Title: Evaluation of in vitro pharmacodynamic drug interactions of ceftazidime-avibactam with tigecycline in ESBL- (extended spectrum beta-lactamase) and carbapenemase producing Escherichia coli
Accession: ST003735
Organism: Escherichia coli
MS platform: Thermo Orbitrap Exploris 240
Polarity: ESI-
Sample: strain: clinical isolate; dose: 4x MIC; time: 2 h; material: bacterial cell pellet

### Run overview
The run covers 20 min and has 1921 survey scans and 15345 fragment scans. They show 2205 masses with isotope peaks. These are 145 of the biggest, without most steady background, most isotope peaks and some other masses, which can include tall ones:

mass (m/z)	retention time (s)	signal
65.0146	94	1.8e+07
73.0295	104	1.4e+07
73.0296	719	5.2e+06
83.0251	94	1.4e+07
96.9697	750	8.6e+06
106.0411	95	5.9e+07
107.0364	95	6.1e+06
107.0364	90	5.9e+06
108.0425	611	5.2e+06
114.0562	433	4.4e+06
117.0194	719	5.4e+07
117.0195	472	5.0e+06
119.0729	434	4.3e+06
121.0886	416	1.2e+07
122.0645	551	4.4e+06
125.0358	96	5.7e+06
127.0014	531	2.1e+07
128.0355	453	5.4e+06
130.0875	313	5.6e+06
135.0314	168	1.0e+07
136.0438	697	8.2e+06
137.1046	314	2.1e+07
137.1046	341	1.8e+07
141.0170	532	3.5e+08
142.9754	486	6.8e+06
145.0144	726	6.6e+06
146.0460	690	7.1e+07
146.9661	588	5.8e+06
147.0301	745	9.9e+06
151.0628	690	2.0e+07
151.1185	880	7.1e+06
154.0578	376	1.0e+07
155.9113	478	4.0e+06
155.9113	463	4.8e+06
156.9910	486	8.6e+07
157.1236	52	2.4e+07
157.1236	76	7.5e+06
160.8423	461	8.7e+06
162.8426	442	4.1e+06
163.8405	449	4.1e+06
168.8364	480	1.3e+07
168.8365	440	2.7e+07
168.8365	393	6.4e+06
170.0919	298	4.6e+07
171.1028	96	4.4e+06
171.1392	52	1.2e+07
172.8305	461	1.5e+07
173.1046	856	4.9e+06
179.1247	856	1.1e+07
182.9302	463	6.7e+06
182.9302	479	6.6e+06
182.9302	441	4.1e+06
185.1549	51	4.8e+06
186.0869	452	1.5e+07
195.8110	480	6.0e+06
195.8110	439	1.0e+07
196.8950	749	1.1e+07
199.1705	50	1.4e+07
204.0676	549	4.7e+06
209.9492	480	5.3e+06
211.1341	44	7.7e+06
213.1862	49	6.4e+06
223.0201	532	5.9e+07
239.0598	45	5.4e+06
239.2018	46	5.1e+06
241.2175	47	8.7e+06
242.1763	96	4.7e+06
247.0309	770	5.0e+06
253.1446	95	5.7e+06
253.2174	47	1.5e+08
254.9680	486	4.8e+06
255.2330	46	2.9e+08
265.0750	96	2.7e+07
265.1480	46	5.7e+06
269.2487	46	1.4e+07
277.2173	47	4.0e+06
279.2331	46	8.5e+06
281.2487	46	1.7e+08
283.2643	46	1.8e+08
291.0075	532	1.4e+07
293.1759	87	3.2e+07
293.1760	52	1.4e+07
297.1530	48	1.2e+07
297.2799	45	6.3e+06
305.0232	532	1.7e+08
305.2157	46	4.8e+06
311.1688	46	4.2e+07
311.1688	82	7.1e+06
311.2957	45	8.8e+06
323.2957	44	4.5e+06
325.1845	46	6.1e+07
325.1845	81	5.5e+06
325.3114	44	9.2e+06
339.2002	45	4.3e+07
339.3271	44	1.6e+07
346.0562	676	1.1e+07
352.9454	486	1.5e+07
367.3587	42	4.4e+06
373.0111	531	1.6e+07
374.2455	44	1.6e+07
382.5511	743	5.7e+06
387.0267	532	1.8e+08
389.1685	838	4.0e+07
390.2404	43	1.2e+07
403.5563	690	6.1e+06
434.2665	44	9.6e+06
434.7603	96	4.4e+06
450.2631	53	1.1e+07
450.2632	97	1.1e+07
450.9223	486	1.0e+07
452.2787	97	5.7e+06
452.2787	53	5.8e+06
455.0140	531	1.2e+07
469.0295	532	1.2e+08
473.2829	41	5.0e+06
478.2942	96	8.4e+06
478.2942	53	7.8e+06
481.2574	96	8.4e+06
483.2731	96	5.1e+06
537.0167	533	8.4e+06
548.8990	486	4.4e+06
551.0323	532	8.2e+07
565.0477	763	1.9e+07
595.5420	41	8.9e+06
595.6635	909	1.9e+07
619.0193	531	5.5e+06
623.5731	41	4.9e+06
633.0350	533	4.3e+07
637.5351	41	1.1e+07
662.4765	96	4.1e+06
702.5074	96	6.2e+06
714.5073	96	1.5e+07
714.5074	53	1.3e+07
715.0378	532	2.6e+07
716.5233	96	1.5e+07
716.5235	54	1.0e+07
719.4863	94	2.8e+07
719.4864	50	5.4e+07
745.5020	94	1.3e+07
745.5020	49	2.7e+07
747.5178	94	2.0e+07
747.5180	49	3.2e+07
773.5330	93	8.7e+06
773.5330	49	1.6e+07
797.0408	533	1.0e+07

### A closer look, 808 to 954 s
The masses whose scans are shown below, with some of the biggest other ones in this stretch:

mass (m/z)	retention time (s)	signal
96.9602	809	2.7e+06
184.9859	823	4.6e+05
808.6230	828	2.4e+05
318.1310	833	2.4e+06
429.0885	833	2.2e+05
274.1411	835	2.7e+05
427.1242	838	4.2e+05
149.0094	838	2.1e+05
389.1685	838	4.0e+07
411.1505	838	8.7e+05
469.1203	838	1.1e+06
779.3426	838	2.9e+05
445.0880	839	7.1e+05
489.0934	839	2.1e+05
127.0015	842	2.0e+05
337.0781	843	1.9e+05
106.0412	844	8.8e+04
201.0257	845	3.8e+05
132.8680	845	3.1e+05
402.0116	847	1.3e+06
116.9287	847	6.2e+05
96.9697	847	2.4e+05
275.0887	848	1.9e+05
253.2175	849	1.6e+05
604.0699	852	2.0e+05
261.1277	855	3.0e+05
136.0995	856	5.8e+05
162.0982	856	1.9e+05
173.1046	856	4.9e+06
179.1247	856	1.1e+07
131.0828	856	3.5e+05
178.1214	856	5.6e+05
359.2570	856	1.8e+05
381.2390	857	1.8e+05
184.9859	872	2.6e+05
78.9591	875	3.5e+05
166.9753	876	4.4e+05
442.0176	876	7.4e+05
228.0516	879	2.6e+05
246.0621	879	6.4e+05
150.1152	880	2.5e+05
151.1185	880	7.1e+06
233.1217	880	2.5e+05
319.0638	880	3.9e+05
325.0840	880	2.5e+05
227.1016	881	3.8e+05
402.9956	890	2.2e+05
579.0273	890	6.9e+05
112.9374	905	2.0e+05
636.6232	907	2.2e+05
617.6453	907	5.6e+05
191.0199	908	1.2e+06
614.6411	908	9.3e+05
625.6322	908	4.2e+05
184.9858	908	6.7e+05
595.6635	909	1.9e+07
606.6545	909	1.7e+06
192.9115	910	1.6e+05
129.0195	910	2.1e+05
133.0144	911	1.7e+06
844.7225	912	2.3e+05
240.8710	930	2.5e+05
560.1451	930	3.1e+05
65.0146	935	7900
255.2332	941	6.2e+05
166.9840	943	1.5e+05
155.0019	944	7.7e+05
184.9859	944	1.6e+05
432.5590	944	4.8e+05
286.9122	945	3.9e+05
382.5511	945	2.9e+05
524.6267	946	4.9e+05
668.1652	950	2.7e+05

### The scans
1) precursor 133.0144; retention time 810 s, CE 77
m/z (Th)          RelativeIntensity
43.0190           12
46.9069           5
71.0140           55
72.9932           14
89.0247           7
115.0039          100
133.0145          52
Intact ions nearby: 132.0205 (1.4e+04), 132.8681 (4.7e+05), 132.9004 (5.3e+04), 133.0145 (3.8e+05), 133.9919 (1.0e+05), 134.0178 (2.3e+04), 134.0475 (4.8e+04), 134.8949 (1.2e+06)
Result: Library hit: Malic acid; C4H6O5; [M-H]-; OC(=O)C(O)CC(=O)O.
Peaks:
- 133.0145: C4H5O5- (precursor)
- 115.0039: C4H3O4-
- 89.0247: C3H5O3-
- 72.9932: C2HO3-
- 71.0140: C3H3O2-
- 43.0190: C2H3O-

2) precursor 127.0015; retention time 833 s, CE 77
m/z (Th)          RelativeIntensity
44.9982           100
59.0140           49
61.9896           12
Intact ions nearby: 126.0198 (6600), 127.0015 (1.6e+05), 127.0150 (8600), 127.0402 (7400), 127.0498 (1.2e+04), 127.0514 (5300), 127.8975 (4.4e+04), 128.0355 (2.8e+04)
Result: Probably not a sample metabolite as such: salt cluster ion, C3H4O4Na-.

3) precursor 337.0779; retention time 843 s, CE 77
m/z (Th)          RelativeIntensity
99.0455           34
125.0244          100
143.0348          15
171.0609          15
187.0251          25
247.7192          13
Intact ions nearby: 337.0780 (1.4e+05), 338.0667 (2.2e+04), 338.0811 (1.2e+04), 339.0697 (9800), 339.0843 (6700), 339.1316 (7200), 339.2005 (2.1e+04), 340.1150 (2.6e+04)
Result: C12H17O11-; most likely C12H18O11 as [M-H]-. No structure assigned.
Structure candidates for C12H18O11 [M-H]-, most likely first:
- 0.15 O=C(O)CC(CC(=O)O)(CC(=O)O)OC1OCC(O)C(O)C1O (in silico)
- 0.85 something else
Peaks:
- 187.0251: C7H7O6-
- 143.0348: C6H7O4-
- 125.0244: C6H5O3-
- 99.0455: C5H7O2-

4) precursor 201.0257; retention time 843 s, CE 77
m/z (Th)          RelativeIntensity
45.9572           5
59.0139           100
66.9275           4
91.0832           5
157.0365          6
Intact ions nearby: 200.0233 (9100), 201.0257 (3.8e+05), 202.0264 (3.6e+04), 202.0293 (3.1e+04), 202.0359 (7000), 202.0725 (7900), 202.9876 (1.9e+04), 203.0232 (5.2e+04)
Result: Ranked ion formulas (unconfirmed): C5H13O4S2-, score 0.11. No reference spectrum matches.

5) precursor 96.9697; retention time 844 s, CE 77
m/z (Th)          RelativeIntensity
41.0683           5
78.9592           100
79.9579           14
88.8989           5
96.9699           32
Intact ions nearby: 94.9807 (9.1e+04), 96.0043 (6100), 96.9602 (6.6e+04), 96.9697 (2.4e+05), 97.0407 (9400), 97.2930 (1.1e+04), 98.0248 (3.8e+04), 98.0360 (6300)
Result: Best ion formula, uncertain: CH2ClO3-. This scan alone may not settle the call.
Structure candidates for CH3ClO3 [M-H]-, most likely first:
- 0.21 chloromethanetriol, OC(O)(O)Cl
- 0.79 something else
Peaks:
- 96.9699: CH2ClO3- (precursor)
- 78.9592: CClO2-

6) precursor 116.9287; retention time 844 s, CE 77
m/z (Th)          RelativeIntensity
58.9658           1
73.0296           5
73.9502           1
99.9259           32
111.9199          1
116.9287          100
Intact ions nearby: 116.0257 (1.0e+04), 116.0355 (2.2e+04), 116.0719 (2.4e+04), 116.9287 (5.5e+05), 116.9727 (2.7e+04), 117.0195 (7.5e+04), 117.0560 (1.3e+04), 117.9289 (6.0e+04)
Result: Reads as inorganic or metal-containing ion.

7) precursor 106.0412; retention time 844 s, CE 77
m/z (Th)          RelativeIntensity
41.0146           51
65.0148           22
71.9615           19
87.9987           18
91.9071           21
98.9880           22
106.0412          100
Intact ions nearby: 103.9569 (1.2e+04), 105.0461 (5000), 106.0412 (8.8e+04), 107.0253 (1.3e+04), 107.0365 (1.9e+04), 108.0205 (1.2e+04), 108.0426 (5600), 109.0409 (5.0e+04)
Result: C5H4N3-; most likely C5H5N3 as [M-H]-. No structure assigned.

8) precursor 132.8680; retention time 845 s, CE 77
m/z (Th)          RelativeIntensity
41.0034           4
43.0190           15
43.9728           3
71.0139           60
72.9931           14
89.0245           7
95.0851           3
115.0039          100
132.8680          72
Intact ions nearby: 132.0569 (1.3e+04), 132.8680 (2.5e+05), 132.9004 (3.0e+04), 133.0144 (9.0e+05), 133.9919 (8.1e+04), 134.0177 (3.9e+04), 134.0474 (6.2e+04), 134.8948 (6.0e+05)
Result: No confident formula. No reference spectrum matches. The spectrum may be mixed.

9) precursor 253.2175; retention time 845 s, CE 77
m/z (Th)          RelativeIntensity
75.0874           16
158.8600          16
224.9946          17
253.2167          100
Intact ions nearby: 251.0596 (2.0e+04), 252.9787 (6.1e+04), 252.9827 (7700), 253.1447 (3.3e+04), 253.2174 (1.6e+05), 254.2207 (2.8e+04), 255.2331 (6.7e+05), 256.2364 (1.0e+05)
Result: Composition C16H29O2-; not identified further.

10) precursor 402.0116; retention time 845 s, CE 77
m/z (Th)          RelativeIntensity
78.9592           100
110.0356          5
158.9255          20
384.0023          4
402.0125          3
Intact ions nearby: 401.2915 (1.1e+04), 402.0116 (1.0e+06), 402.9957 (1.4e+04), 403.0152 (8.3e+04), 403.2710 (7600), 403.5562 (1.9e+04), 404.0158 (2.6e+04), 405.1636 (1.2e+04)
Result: Neutral formula C9H15N3O11P2 ([M-H]-); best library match Cytidine 5'-diphosphate, SMILES N=c1ccn(C2OC(COP(=O)(O)OP(=O)(O)O)C(O)C2O)c(O)n1.
Peaks:
- 402.0125: C9H14N3O11P2- (precursor)
- 110.0356: C4H4N3O-
- 78.9592: O3P- metaphosphate

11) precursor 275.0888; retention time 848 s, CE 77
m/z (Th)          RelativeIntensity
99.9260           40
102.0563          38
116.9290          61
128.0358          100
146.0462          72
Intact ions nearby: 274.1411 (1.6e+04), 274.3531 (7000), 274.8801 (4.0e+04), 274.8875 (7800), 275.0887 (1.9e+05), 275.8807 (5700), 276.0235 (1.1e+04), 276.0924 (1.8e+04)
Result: Composition C10H15N2O7-; not identified further.
Peaks:
- 146.0462: C5H8NO4-
- 128.0358: C5H6NO3-
- 102.0563: C4H8NO2-

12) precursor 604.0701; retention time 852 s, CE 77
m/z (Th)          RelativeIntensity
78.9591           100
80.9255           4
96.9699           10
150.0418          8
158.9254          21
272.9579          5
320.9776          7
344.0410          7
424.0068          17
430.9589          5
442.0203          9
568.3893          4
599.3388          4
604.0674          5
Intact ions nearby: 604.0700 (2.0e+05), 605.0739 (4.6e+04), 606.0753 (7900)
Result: C16H25N5O16P2, seen as [M-H]-. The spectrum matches Guanosine diphosphate mannose, N=c1nc(O)c2ncn(C3OC(COP(=O)(O)OP(=O)(O)OC4OC(CO)C(O)C(O)C4O)C(O)C3O)c2[nH]1 (MSI level 2). Stereochemistry is not determined.
Peaks:
- 604.0674: C16H24N5O16P2- (precursor)
- 442.0203: C15H14N3O9P2-
- 424.0068: C10H12N5O10P2-
- 96.9699: H2O4P-
- 78.9591: O3P-

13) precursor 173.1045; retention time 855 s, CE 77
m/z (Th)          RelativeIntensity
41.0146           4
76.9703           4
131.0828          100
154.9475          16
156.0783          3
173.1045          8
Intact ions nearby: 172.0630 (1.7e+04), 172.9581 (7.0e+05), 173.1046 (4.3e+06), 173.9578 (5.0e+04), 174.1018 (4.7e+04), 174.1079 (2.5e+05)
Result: Composition C6H13N4O2-; not identified further. Class: Carboxylic acids and derivatives.
Peaks:
- 173.1045: C6H13N4O2- (precursor)
- 131.0828: C5H11N2O2-

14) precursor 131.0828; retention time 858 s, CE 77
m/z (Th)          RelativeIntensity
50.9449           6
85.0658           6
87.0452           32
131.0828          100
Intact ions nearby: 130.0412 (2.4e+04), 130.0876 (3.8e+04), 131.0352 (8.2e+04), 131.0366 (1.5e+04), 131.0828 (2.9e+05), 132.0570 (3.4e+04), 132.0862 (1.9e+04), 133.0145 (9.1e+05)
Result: Appears at about the same time as scan 13, whose fragments include this mass, so it may be a piece formed before the scan. Going by this scan only: C5H11N2O2-; most likely C5H12N2O2 as [M-H]-. No structure assigned.
Peaks:
- 131.0828: C5H11N2O2- (precursor)
- 87.0452: C4H7O2-

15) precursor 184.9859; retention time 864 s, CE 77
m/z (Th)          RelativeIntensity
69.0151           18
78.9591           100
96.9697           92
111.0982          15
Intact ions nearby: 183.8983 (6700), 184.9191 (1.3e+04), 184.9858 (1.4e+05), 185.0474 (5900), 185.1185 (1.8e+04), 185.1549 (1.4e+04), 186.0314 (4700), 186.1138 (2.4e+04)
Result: C3H6O7P-; most likely C3H7O7P as [M-H]-. No structure assigned.
Structure candidates for C3H7O7P [M-H]-, most likely first:
- 0.11 3-phosphoglyceric acid, O=C(O)C(O)COP(=O)(O)O
- 0.11 2-phosphoglyceric acid, O=C(O)C(CO)OP(=O)(O)O
- 0.78 something else
Peaks:
- 96.9697: H2O4P-
- 78.9591: O3P-

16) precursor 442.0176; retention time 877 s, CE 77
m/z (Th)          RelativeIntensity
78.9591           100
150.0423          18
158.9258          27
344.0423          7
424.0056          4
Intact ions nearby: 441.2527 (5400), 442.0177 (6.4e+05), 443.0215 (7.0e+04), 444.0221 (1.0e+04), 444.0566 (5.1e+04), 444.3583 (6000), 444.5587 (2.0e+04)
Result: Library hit: Guanosine diphosphate; C10H15N5O11P2; [M-H]-; Nc1nc(=O)c2ncn(C3OC(COP(=O)(O)OP(=O)(O)O)C(O)C3O)c2[nH]1.
Peaks:
- 424.0056: C10H12N5O10P2-
- 150.0423: C5H4N5O-
- 78.9591: O3P- metaphosphate

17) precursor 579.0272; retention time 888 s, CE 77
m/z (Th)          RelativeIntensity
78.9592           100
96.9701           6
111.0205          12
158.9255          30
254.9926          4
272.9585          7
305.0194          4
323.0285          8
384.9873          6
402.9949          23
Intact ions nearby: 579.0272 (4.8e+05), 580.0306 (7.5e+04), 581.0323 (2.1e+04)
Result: Neutral formula C15H22N2O18P2 ([M-H]-); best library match Uridine 5'-diphosphoglucuronic acid, SMILES O=C(O)C1OC(OP(=O)(O)OP(=O)(O)OCC2OC(n3ccc(O)nc3=O)C(O)C2O)C(O)C(O)C1O. A positional isomer or stereoisomer could give the same spectrum.
Peaks:
- 402.9949: C9H13N2O12P2-
- 323.0285: C9H12N2O9P-
- 305.0194: C7H15O9P2-
- 111.0205: C4H3N2O2-
- 96.9701: H2O4P-
- 78.9592: O3P-

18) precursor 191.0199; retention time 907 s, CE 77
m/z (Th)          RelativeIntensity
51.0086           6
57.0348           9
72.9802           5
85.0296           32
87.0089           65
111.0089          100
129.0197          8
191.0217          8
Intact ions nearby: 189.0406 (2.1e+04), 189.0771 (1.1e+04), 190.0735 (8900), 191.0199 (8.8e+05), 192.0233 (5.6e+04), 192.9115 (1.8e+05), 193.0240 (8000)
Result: Neutral formula C6H8O7 ([M-H]-); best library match Citric acid, SMILES O=C(O)CC(O)(CC(=O)O)C(=O)O. Stereochemistry is not determined.
Peaks:
- 191.0217: C6H7O7- (precursor)
- 129.0197: C5H5O4-
- 111.0089: C5H3O3-
- 87.0089: C3H3O3-
- 85.0296: C4H5O2-
- 57.0348: C3H5O-

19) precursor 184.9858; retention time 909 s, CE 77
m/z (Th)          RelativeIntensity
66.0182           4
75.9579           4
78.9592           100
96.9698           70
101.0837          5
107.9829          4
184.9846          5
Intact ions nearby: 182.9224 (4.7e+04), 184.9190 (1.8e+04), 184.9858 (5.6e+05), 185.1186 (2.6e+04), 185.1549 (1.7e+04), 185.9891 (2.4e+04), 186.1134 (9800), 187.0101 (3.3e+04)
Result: C3H6O7P-; most likely C3H7O7P as [M-H]-. No structure assigned.
Peaks:
- 184.9846: C3H6O7P- (precursor)
- 96.9698: H2O4P-
- 78.9592: O3P-

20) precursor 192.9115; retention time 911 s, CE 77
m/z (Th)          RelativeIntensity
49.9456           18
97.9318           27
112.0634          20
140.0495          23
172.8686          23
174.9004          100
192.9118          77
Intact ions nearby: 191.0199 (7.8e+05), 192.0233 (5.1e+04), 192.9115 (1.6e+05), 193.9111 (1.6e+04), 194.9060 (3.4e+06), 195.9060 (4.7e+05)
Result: Reads as inorganic or metal-containing ion.

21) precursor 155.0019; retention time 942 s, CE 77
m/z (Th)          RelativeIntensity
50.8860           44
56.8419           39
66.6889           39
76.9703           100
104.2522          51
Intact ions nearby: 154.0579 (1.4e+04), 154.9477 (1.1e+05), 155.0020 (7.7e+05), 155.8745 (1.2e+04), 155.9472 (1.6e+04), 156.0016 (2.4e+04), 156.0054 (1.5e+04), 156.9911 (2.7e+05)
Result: Best ion formula, uncertain: C3H7O5S-. This scan alone may not settle the call.

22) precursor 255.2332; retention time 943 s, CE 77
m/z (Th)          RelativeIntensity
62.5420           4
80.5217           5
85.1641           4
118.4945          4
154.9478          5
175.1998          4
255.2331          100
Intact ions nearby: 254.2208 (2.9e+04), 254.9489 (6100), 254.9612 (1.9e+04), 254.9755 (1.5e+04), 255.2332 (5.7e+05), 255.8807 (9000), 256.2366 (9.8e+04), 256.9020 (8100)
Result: Composition C16H31O2-; not identified further. This scan alone may not settle the call.

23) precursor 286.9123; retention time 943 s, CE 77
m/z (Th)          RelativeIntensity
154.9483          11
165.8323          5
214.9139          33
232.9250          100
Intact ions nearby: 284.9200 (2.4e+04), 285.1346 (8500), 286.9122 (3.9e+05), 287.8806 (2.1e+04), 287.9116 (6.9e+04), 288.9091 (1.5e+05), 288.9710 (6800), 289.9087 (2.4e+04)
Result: Reads as inorganic or metal-containing ion. This scan alone may not settle the call.

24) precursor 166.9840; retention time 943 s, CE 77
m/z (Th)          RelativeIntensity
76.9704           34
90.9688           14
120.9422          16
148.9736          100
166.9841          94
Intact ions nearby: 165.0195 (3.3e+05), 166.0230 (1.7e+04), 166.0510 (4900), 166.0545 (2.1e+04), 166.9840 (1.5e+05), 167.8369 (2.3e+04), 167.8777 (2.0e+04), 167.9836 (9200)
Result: Reads as inorganic or metal-containing ion.

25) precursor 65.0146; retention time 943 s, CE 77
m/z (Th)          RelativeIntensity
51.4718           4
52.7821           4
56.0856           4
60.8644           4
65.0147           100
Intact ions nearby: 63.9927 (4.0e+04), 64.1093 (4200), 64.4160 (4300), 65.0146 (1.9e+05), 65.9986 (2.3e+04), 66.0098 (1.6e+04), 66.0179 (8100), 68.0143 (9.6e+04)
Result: Composition C3HN2-; not identified further. This scan alone may not settle the call.

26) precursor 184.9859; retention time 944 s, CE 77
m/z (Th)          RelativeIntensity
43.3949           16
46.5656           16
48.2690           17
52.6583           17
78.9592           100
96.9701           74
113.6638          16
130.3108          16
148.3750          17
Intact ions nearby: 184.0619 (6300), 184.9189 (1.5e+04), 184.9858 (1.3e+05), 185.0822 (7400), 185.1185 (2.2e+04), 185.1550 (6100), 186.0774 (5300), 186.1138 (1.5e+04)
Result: Tentatively 3-phosphoglyceric acid, O=C(O)C(O)COP(=O)(O)O (C3H7O7P, [M-H]-).
Structure candidates for C3H7O7P [M-H]-, most likely first:
- 0.59 3-phosphoglyceric acid, O=C(O)C(O)COP(=O)(O)O
- 0.22 2-phosphoglyceric acid, O=C(O)C(CO)OP(=O)(O)O
- 0.03 phosphono 2,3-dihydroxypropanoate, O=C(OP(=O)(O)O)C(O)CO
- 0.16 something else
Peaks:
- 96.9701: H2O4P-
- 78.9592: O3P-

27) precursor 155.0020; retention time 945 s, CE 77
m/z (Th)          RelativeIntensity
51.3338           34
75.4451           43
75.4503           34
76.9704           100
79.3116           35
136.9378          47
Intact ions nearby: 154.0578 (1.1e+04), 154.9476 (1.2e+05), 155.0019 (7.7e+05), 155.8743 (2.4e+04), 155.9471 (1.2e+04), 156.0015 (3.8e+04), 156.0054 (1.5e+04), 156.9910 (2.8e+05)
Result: Best ion formula, uncertain: C3H7O5S-. This scan alone may not settle the call.

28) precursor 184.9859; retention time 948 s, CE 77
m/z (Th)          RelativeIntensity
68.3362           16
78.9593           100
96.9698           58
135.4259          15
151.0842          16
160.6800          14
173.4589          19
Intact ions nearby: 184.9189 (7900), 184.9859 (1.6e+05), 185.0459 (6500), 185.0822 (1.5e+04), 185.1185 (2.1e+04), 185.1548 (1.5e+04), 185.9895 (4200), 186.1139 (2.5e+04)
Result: [M-H]- of C3H7O7P; a weak lead is 3-phosphoglyceric acid, O=C(O)C(O)COP(=O)(O)O or something close to it.
Structure candidates for C3H7O7P [M-H]-, most likely first:
- 0.42 3-phosphoglyceric acid, O=C(O)C(O)COP(=O)(O)O
- 0.27 2-phosphoglyceric acid, O=C(O)C(CO)OP(=O)(O)O
- 0.06 (3-hydroperoxy-2-oxopropyl) dihydrogen phosphate, O=C(COO)COP(=O)(O)O
- 0.25 something else
Peaks:
- 96.9698: H2O4P-
- 78.9593: O3P-

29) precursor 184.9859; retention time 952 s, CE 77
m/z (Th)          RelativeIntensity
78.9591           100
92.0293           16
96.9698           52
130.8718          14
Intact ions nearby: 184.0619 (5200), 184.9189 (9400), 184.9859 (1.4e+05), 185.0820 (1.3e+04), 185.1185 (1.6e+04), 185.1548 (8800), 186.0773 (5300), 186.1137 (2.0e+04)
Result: [M-H]- of C3H7O7P; a weak lead is 3-phosphoglyceric acid, O=C(O)C(O)COP(=O)(O)O or something close to it.
Structure candidates for C3H7O7P [M-H]-, most likely first:
- 0.48 3-phosphoglyceric acid, O=C(O)C(O)COP(=O)(O)O
- 0.15 2-phosphoglyceric acid, O=C(O)C(CO)OP(=O)(O)O
- 0.37 something else
Peaks:
- 96.9698: H2O4P-
- 78.9591: O3P-

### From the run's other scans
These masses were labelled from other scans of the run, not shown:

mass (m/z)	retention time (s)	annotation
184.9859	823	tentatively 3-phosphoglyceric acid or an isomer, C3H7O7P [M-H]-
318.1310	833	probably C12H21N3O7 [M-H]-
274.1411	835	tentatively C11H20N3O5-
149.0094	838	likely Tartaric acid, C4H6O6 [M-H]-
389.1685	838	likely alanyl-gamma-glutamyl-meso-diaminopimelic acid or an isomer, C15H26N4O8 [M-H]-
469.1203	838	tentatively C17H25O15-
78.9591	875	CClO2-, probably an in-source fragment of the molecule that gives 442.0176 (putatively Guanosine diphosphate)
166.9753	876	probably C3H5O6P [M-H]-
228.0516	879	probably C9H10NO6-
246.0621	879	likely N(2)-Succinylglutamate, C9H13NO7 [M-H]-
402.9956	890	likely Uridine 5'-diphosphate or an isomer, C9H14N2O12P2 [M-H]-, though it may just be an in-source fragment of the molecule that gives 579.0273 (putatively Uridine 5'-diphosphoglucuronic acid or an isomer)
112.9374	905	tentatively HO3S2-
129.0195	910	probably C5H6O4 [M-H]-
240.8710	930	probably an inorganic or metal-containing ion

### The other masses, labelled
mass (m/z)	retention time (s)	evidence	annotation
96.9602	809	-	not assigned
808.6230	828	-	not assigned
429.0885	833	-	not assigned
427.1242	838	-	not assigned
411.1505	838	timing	probably [M+Na-2H]- of the molecule that gives 389.1685 (C15H26N4O8)
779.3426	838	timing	probably [2M-H]- of the molecule that gives 389.1685 (C15H26N4O8)
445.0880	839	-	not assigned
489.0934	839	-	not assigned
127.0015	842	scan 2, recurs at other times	probably a salt cluster ion (perhaps background, or a peak's tail)
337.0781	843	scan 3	probably C12H18O11 [M-H]-
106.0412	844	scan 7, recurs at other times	probably C5H5N3 [M-H]- (perhaps background, or a peak's tail)
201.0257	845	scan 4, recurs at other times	not assigned (perhaps background, or a peak's tail)
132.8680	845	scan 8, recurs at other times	not assigned (perhaps background, or a peak's tail)
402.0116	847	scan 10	putatively Cytidine 5'-diphosphate, C9H15N3O11P2 [M-H]-
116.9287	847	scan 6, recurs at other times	probably an inorganic or metal-containing ion (perhaps background, or a peak's tail)
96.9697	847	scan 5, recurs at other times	tentatively CH2ClO3- (perhaps background, or a peak's tail)
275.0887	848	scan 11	C10H15N2O7-
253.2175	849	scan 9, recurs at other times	probably C16H29O2- (perhaps background, or a peak's tail)
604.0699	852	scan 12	putatively Guanosine diphosphate mannose or an isomer, C16H25N5O16P2 [M-H]-
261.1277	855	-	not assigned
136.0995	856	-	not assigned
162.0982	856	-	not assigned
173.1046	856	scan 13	C6H13N4O2-
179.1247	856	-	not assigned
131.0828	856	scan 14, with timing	C5H11N2O2-, probably an in-source fragment of the molecule that gives 173.1046 (C6H13N4O2-)
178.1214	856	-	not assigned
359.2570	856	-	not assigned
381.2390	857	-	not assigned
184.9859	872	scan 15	probably C3H7O7P [M-H]-
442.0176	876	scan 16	putatively Guanosine diphosphate, C10H15N5O11P2 [M-H]-
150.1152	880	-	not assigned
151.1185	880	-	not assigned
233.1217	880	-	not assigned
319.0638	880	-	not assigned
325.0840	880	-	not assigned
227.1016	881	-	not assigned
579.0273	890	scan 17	putatively Uridine 5'-diphosphoglucuronic acid or an isomer, C15H22N2O18P2 [M-H]-
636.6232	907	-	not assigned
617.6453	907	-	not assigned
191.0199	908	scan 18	putatively Citric acid, C6H8O7 [M-H]-
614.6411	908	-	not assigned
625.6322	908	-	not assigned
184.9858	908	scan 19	probably C3H7O7P [M-H]-
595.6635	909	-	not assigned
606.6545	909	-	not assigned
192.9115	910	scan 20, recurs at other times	probably an inorganic or metal-containing ion (perhaps background, or a peak's tail)
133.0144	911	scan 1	putatively Malic acid, C4H6O5 [M-H]-
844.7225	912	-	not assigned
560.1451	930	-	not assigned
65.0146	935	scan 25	probably C3HN2-
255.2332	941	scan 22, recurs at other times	probably C16H31O2- (perhaps background, or a peak's tail)
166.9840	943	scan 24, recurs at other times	probably an inorganic or metal-containing ion (perhaps background, or a peak's tail)
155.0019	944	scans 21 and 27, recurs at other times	tentatively C3H7O5S- (perhaps background, or a peak's tail)
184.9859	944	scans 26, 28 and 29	tentatively 3-phosphoglyceric acid, C3H7O7P [M-H]-
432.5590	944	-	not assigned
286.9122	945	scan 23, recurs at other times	probably an inorganic or metal-containing ion (perhaps background, or a peak's tail)
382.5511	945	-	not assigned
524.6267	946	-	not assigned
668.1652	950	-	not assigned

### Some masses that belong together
- At 838 s, 3 masses probably come from one molecule, likely alanyl-gamma-glutamyl-meso-diaminopimelic acid or an isomer (C15H26N4O8): 389.1685 [M-H]-, 411.1505 [M+Na-2H]- and 779.3426 [2M-H]-.
- At 876 s, 2 masses probably come from one molecule, putatively Guanosine diphosphate (C10H15N5O11P2): 442.0176 [M-H]- and 78.9591 fragment.